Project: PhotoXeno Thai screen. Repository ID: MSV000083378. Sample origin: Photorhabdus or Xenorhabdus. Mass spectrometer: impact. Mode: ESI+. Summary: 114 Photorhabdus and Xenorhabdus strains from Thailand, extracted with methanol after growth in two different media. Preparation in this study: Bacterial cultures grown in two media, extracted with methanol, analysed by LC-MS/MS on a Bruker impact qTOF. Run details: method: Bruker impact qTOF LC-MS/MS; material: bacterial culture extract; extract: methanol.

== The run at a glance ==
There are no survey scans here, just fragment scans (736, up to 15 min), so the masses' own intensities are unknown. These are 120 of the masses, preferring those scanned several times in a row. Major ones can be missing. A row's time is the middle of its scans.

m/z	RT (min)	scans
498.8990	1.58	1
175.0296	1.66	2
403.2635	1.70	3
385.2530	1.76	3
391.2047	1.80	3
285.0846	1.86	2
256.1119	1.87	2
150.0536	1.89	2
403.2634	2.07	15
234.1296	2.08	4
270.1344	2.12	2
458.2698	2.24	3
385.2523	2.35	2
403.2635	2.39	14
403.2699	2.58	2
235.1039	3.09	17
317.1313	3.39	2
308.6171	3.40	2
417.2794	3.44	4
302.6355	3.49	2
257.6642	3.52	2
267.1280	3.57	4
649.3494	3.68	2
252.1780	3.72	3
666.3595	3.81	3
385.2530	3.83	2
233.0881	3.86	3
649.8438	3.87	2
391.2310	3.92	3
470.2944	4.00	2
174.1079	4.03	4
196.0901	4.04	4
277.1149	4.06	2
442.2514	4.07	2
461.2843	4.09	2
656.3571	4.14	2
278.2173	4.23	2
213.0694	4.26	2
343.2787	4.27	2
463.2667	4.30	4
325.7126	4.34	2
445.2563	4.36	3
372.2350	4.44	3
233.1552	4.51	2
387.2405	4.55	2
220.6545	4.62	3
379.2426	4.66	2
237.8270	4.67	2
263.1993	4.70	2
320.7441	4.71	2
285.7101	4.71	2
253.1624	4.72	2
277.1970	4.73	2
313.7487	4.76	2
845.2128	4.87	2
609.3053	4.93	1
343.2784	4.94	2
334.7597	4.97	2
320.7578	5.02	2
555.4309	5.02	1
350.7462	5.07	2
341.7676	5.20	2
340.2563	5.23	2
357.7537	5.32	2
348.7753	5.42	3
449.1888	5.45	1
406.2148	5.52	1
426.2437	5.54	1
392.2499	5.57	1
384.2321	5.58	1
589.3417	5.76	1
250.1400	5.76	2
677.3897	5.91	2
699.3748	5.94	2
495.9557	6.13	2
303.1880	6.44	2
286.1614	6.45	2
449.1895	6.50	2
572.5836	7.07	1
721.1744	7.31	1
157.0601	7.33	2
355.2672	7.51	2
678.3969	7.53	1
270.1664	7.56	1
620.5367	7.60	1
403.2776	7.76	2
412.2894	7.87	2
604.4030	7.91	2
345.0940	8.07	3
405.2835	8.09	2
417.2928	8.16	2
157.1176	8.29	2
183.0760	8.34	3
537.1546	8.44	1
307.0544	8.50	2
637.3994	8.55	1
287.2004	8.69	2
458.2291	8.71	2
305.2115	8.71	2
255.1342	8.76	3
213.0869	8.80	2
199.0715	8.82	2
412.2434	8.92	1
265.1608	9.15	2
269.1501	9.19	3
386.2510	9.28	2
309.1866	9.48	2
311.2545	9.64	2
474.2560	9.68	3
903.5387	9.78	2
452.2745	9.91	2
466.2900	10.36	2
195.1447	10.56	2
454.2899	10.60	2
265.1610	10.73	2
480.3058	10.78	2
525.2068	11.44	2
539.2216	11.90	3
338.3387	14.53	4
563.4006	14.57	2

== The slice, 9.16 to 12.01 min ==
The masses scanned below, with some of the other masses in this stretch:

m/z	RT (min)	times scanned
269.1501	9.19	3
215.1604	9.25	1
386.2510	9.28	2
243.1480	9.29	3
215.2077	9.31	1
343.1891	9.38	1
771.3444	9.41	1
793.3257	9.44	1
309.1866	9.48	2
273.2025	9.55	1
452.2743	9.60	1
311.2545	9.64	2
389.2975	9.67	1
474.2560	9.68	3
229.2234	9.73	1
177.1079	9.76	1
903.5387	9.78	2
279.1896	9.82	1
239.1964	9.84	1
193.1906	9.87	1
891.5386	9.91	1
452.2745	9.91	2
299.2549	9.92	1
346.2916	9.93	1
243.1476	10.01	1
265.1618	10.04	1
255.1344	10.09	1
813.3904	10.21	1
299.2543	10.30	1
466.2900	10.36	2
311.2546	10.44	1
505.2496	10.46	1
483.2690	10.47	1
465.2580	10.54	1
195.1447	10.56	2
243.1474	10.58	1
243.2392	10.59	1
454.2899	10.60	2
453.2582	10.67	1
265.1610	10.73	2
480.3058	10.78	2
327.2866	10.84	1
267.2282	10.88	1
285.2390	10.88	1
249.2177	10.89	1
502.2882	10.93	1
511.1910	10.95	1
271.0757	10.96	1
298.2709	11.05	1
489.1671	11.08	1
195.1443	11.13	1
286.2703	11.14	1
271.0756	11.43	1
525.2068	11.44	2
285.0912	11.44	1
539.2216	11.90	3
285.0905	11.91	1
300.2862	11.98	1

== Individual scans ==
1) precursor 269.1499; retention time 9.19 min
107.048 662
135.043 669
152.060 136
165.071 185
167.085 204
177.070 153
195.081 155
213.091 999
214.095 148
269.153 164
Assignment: Ion formula probably C18H21O2+. This scan alone may not settle the call.
Annotated peaks: 107.048: C7H7O+; 135.043: C8H7O2+; 165.071: C13H9+; 167.085: C13H11+; 195.081: C14H11O+ (loss of C4H10O); 213.091: C14H13O2+ (loss of C4H8); 269.153: precursor

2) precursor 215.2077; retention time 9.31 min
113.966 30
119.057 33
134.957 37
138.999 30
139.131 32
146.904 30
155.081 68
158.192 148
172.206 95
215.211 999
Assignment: No confident match or formula.

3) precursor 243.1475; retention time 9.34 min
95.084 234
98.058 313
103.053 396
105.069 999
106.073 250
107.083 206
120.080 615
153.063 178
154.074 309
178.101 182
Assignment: Ion formula probably C15H19N2O+.
Annotated peaks: 95.084: C7H11+; 98.058: C5H8NO+; 103.053: C8H7+; 105.069: C8H9+; 107.083: C8H11+; 120.080: C8H10N+

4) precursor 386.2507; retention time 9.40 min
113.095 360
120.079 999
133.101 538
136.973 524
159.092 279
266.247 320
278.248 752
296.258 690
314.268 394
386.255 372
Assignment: Likely formula C20H35NO6 ([M+H]+, ion C20H36NO6+).
Annotated peaks: 113.095: C7H13O+; 120.079: C8H10N+; 133.101: C10H13+; 266.247: C17H32NO+; 278.248: C18H32NO+; 296.258: C18H34NO2+ (loss of C2H2O4); 314.268: C18H36NO3+ (loss of C2O3); 386.255: precursor

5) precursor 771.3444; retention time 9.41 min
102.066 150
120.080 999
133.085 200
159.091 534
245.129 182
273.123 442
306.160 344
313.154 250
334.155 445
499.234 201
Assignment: Likely formula C44H46N6O7 ([M+H]+, ion C44H47N6O7+).
Chance of each structure for C44H46N6O7 [M+H]+: CC(=O)NC1C(=O)NC(Cc2ccccc2)C(=O)NC(Cc2c[nH]c3ccccc23)C(=O)NC(Cc2ccccc2)C(=O)NC(Cc2ccccc2)C(=O)OC1C (in silico) (0.13); not listed (0.87)
Annotated peaks: 102.066: C3H8N3O+; 120.080: C8H10N+; 159.091: C10H11N2+; 306.160: C19H20N3O+

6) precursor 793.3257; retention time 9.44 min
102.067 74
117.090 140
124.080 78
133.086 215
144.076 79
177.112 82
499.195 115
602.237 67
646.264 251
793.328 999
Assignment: Elutes with scan 5, and the two masses fit one molecule, C44H46N6O7, as [M+H]+ there and [M+Na]+ here. The ion is then C44H46N6NaO7+.
Annotated peaks: 102.067: C3H8N3O+; 117.090: C6H13O2+; 793.328: precursor

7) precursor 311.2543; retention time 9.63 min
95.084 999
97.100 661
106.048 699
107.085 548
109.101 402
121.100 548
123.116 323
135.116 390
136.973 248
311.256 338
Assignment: Ion formula probably C19H35O3+. This scan alone may not settle the call.
Annotated peaks: 95.084: C7H11+; 97.100: C7H13+; 107.085: C8H11+; 109.101: C8H13+; 121.100: C9H13+; 123.116: C9H15+; 135.116: C10H15+; 311.256: precursor

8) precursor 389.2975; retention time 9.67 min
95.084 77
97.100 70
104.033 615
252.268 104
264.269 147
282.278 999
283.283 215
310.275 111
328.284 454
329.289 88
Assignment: Fragments with one fitting formula: 104.033 C3H6NO3+, 97.100 C7H13+. Tentative formulas, best first: C20H41N2O5+, score 0.41.

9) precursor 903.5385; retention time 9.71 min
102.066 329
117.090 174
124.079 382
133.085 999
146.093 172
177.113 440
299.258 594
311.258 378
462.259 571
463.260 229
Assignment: Ion formula probably C42H85N2O14P2+. Class: Glycerophospholipids.
Annotated peaks: 117.090: C6H13O2+; 133.085: C6H13O3+

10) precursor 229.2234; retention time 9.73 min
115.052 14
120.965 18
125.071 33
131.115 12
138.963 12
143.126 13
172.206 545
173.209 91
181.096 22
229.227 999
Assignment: Likely formula C13H28N2O ([M+H]+, ion C13H29N2O+). This scan alone may not settle the call.
Chance of each structure for C13H28N2O [M+H]+: 2-amino-N-undecylacetamide, CCCCCCCCCCCNC(=O)CN (0.39); not listed (0.61)
Annotated peaks: 172.206: C11H26N+ (loss of C2H3NO); 229.227: precursor

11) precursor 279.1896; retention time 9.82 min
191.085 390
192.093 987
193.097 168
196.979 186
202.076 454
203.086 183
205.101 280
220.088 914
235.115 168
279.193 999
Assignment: No annotation.

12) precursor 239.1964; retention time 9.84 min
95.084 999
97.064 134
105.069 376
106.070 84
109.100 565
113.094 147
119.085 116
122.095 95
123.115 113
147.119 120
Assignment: Ion formula probably C15H27O2+. This scan alone may not settle the call.
Annotated peaks: 95.084: C7H11+; 97.064: C6H9O+; 105.069: C8H9+; 109.100: C8H13+; 113.094: C7H13O+; 119.085: C9H11+; 123.115: C9H15+

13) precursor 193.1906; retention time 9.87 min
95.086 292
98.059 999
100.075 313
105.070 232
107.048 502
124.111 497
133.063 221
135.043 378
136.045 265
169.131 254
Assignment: Unassigned.

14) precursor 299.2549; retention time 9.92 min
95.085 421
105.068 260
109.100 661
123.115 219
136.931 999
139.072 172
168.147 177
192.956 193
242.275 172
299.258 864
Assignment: Ion formula probably C18H35O3+. This scan alone may not settle the call. Some main peaks are unassigned, so the spectrum may be mixed.

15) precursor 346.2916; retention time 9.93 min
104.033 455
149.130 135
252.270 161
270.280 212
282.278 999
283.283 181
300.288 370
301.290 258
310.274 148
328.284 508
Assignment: Ion C19H40NO4+; neutral C19H39NO4, RDBE 1; structure open.
Annotated peaks: 104.033: C3H6NO3+; 149.130: C11H17+; 252.270: C17H34N+ (loss of C2H6O4); 270.280: C17H36NO+ (loss of C2H4O3); 282.278: C18H36NO+ (loss of CH2O2 + H2O); 300.288: C18H38NO2+ (loss of CH2O2); 310.274: C19H36NO2+ (loss of 2 H2O); 328.284: C19H38NO3+ (loss of H2O)

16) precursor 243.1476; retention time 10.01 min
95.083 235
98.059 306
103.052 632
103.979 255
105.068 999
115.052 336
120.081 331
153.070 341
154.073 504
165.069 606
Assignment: Ion formula probably C15H19N2O+.
Annotated peaks: 98.059: C5H8NO+; 103.052: C8H7+; 105.068: C8H9+; 115.052: C9H7+; 120.081: C8H10N+; 153.070: C12H9+ (loss of C3H10N2O); 165.069: C13H9+

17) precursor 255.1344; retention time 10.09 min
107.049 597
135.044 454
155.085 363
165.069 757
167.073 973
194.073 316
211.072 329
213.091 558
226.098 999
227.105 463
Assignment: Mass differences fit C2H4 to 227.105.

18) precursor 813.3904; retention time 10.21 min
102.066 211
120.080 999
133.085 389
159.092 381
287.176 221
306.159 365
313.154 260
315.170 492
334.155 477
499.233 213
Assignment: Ion formula probably C47H53N6O7+.
Annotated peaks: 102.066: C3H8N3O+; 120.080: C8H10N+; 159.092: C10H11N2+; 306.159: C19H20N3O+

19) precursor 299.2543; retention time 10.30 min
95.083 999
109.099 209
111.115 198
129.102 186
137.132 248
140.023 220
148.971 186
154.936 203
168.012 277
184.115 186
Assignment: Fragments with one fitting formula: 137.132 C10H17+, 111.115 C8H15+. Tentative formulas, best first: C18H35O3+, score 0.19.

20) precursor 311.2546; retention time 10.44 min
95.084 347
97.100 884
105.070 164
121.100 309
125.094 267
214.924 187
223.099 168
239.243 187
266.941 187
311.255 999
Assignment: Ion formula probably C19H35O3+.

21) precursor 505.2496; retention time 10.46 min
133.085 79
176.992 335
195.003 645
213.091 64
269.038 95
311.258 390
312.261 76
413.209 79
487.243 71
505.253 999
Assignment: [M+Na]+ of LPG 16:1, C22H43O9P.
Annotated peaks: 133.085: C6H13O3+; 213.091: C14H13O2+; 311.258: C19H35O3+; 487.243: C22H41NaO8P+ (loss of H2O); 505.253: precursor

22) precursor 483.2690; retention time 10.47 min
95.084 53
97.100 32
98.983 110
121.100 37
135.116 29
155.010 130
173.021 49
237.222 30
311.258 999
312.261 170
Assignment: Appears at about the same time as scan 21, and together they fit one molecule, C22H43O9P, as [M+Na]+ there and [M+H]+ here. A weak lead: LPG 16:1, C22H43O9P, [M+H]+.
Annotated peaks: 95.084: C7H11+; 98.983: H4O4P+; 155.010: C3H8O5P+; 311.258: C19H35O3+

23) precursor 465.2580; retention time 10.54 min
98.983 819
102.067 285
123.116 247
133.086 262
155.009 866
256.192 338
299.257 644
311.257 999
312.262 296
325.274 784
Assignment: Composition C22H42O8P+; not identified further.
Annotated peaks: 98.983: H4O4P+; 123.116: C9H15+; 133.086: C6H13O3+; 155.009: C3H8O5P+; 299.257: C18H35O3+; 311.257: C19H35O3+; 325.274: C20H37O3+

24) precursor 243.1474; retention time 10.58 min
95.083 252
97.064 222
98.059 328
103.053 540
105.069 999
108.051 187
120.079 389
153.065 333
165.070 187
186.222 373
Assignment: Tentative formulas, best first: C15H19N2O+, score 0.27.

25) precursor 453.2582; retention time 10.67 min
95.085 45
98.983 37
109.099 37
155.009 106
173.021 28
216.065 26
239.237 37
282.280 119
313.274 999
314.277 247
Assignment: Likely formula C21H41O8P ([M+H]+, ion C21H42O8P+). Class: Glycerophospholipids.
Annotated peaks: 95.085: C7H11+; 155.009: C3H8O5P+; 313.274: C19H37O3+

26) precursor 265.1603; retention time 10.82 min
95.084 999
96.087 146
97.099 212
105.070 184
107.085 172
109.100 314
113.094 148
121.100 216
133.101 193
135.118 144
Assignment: Fragments with one fitting formula: 135.118 C10H15+, 97.099 C7H13+. Tentative formulas, best first: C16H25OS+, score 0.33; C12H25O6+, score 0.14.

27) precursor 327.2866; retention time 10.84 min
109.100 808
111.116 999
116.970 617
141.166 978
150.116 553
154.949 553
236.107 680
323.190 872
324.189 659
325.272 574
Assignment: Ion formula probably C20H39O3+. Some main peaks are unassigned, so the spectrum may be mixed.

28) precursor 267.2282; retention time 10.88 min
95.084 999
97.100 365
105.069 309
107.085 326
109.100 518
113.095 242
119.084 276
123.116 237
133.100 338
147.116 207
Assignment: Ion formula probably C17H31O2+.
Annotated peaks: 95.084: C7H11+; 97.100: C7H13+; 105.069: C8H9+; 107.085: C8H11+; 109.100: C8H13+; 113.095: C7H13O+; 119.084: C9H11+; 123.116: C9H15+; 133.100: C10H13+

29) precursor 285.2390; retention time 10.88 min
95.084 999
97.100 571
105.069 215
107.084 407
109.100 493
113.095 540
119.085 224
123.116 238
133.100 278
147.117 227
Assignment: Tentative formulas, best first: C17H33O3+, score 0.82. Under C17H33O3+: fragments: 147.117 C11H15+, 133.100 C10H13+, 123.116 C9H15+, 119.085 C9H11+, 113.095 C7H13O+, 109.100 C8H13+, 107.084 C8H11+, 105.069 C8H9+, 97.100 C7H13+, 95.084 C7H11+.

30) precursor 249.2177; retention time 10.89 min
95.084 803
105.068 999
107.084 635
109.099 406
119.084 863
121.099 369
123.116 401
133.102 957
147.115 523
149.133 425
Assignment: Ion formula probably C17H29O+.
Annotated peaks: 95.084: C7H11+; 105.068: C8H9+; 107.084: C8H11+; 109.099: C8H13+; 119.084: C9H11+; 121.099: C9H13+; 123.116: C9H15+; 133.102: C10H13+; 147.115: C11H15+; 149.133: C11H17+

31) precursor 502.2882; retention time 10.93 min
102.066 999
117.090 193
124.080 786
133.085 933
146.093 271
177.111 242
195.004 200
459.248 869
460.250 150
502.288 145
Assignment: Probably LPE 18:1, C23H46NO7P, as [M+Na]+.
Annotated peaks: 117.090: C6H13O2+; 133.085: C6H13O3+; 146.093: C8H13NNa+; 177.111: C8H17O4+; 459.248: C21H41NaO7P+ (loss of C2H5N); 502.288: precursor

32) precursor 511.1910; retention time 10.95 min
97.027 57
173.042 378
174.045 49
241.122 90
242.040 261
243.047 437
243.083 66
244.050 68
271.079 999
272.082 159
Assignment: Tentative formulas, best first: C28H31O9+, score 0.25; C26H32NaO9+, score 0.15.

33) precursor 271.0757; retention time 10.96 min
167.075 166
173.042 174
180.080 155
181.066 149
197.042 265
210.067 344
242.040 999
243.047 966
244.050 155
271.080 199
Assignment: Mass differences fit C2H4 to 243.047. Tentative formulas, best first: C16H15O2S+, score 0.23.

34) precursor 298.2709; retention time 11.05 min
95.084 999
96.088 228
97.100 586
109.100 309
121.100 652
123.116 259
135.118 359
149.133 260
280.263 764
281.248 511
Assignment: Likely formula C18H35NO2 ([M+H]+, ion C18H36NO2+). Class: Organonitrogen compounds.
Annotated peaks: 95.084: C7H11+; 97.100: C7H13+; 109.100: C8H13+; 121.100: C9H13+; 123.116: C9H15+; 135.118: C10H15+; 149.133: C11H17+; 280.263: C18H34NO+ (loss of H2O); 281.248: C18H33O2+ (loss of NH3)

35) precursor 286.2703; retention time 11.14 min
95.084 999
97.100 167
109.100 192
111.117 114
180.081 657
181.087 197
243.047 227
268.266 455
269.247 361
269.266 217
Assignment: Ion formula probably C17H36NO2+.
Annotated peaks: 95.084: C7H11+; 97.100: C7H13+; 109.100: C8H13+; 111.117: C8H15+; 269.247: C17H33O2+ (loss of NH3)

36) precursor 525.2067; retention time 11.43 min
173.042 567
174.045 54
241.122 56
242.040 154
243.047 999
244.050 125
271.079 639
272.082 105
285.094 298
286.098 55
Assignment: Tentative formulas, best first: C29H33O9+, score 0.29.

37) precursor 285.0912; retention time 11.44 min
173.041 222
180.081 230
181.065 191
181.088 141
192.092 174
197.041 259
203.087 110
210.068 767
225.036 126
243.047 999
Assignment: Mass differences fit C3H6 to 243.047.

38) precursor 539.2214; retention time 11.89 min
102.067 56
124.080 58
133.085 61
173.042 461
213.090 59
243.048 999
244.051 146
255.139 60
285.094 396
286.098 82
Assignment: Ion formula probably C34H35O4S+.
Annotated peaks: 173.042: C11H9S+; 213.090: C14H13O2+; 243.048: C14H11O2S+; 285.094: C17H17O2S+

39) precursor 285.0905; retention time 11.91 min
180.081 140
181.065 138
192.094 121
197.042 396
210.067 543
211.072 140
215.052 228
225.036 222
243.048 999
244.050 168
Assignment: Tentative formulas, best first: C17H17O2S+, score 0.13.

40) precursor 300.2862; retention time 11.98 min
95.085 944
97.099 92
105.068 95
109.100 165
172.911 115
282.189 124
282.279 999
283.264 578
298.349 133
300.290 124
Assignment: [M+H]+ of C18H37NO2; probably Palmitoylethanolamide, CCCCCCCCCCCCCCCC(=O)NCCO or a near isomer.
Chance of each structure for C18H37NO2 [M+H]+: Palmitoylethanolamide, CCCCCCCCCCCCCCCC(=O)NCCO (0.35); not listed (0.65)
Annotated peaks: 95.085: C7H11+; 97.099: C7H13+; 105.068: C8H9+; 109.100: C8H13+; 282.279: C18H36NO+ (loss of H2O); 283.264: C18H35O2+ (loss of NH3); 300.290: precursor

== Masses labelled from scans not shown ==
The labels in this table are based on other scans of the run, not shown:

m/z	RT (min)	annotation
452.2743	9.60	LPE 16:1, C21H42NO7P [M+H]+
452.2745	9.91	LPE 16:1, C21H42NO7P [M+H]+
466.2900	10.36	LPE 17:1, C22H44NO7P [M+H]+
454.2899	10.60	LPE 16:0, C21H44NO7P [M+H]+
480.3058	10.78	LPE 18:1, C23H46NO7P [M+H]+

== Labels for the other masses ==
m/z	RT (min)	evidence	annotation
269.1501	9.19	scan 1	tentatively C18H21O2+
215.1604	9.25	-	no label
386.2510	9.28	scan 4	probably C20H35NO6 [M+H]+
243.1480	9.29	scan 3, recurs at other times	tentatively C15H19N2O+ (perhaps background, or a peak's tail)
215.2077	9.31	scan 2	no label
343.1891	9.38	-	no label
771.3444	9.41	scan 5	probably C44H46N6O7 [M+H]+
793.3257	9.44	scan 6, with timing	probably [M+Na]+ of the molecule that gives 771.3444 (C44H46N6O7)
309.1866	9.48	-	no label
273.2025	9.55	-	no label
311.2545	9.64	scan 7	tentatively C19H35O3+
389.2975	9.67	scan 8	no label
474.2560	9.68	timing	probably [M+Na]+ of the molecule that gives 452.2743 (LPE 16:1)
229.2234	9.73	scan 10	probably C13H28N2O [M+H]+
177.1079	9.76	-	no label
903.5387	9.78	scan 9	tentatively C42H85N2O14P2+
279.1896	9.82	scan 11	no label
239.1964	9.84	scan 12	tentatively C15H27O2+
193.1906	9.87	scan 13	no label
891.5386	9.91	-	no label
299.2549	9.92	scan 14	tentatively C18H35O3+ (the spectrum may be mixed)
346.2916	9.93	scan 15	C19H40NO4+
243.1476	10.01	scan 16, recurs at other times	tentatively C15H19N2O+ (perhaps background, or a peak's tail)
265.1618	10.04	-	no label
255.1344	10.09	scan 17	no label
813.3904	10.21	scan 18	tentatively C47H53N6O7+
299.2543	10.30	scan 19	no label
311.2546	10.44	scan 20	tentatively C19H35O3+
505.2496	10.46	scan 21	LPG 16:1, C22H43O9P [M+Na]+
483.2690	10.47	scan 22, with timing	probably [M+H]+ of the molecule that gives 505.2496 (LPG 16:1)
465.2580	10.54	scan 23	C22H42O8P+
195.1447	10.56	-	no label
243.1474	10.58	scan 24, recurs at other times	no label (perhaps background, or a peak's tail)
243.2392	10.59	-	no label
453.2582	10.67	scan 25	probably C21H41O8P [M+H]+
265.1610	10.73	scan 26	no label
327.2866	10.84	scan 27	tentatively C20H39O3+ (the spectrum may be mixed)
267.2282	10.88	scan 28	tentatively C17H31O2+
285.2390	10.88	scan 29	no label
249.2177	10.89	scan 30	tentatively C17H29O+
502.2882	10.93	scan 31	likely LPE 18:1, C23H46NO7P [M+Na]+
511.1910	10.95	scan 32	no label
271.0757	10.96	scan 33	no label
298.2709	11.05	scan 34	probably C18H35NO2 [M+H]+
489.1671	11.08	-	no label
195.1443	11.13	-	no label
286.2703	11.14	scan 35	tentatively C17H36NO2+
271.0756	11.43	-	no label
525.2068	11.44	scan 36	no label
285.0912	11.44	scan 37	no label
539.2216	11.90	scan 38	tentatively C34H35O4S+
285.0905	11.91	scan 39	no label
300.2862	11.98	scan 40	likely Palmitoylethanolamide or an isomer, C18H37NO2 [M+H]+

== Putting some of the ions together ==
- At 9.41 min, 2 masses probably come from one molecule, C44H46N6O7: 771.3444 [M+H]+ and 793.3257 [M+Na]+.
- At 9.60 min, 2 masses probably come from one molecule, LPE 16:1 (C21H42NO7P): 452.2743 [M+H]+ and 474.2560 [M+Na]+.
- At 10.46 min, 2 masses probably come from one molecule, LPG 16:1 (C22H43O9P): 505.2496 [M+Na]+ and 483.2690 [M+H]+.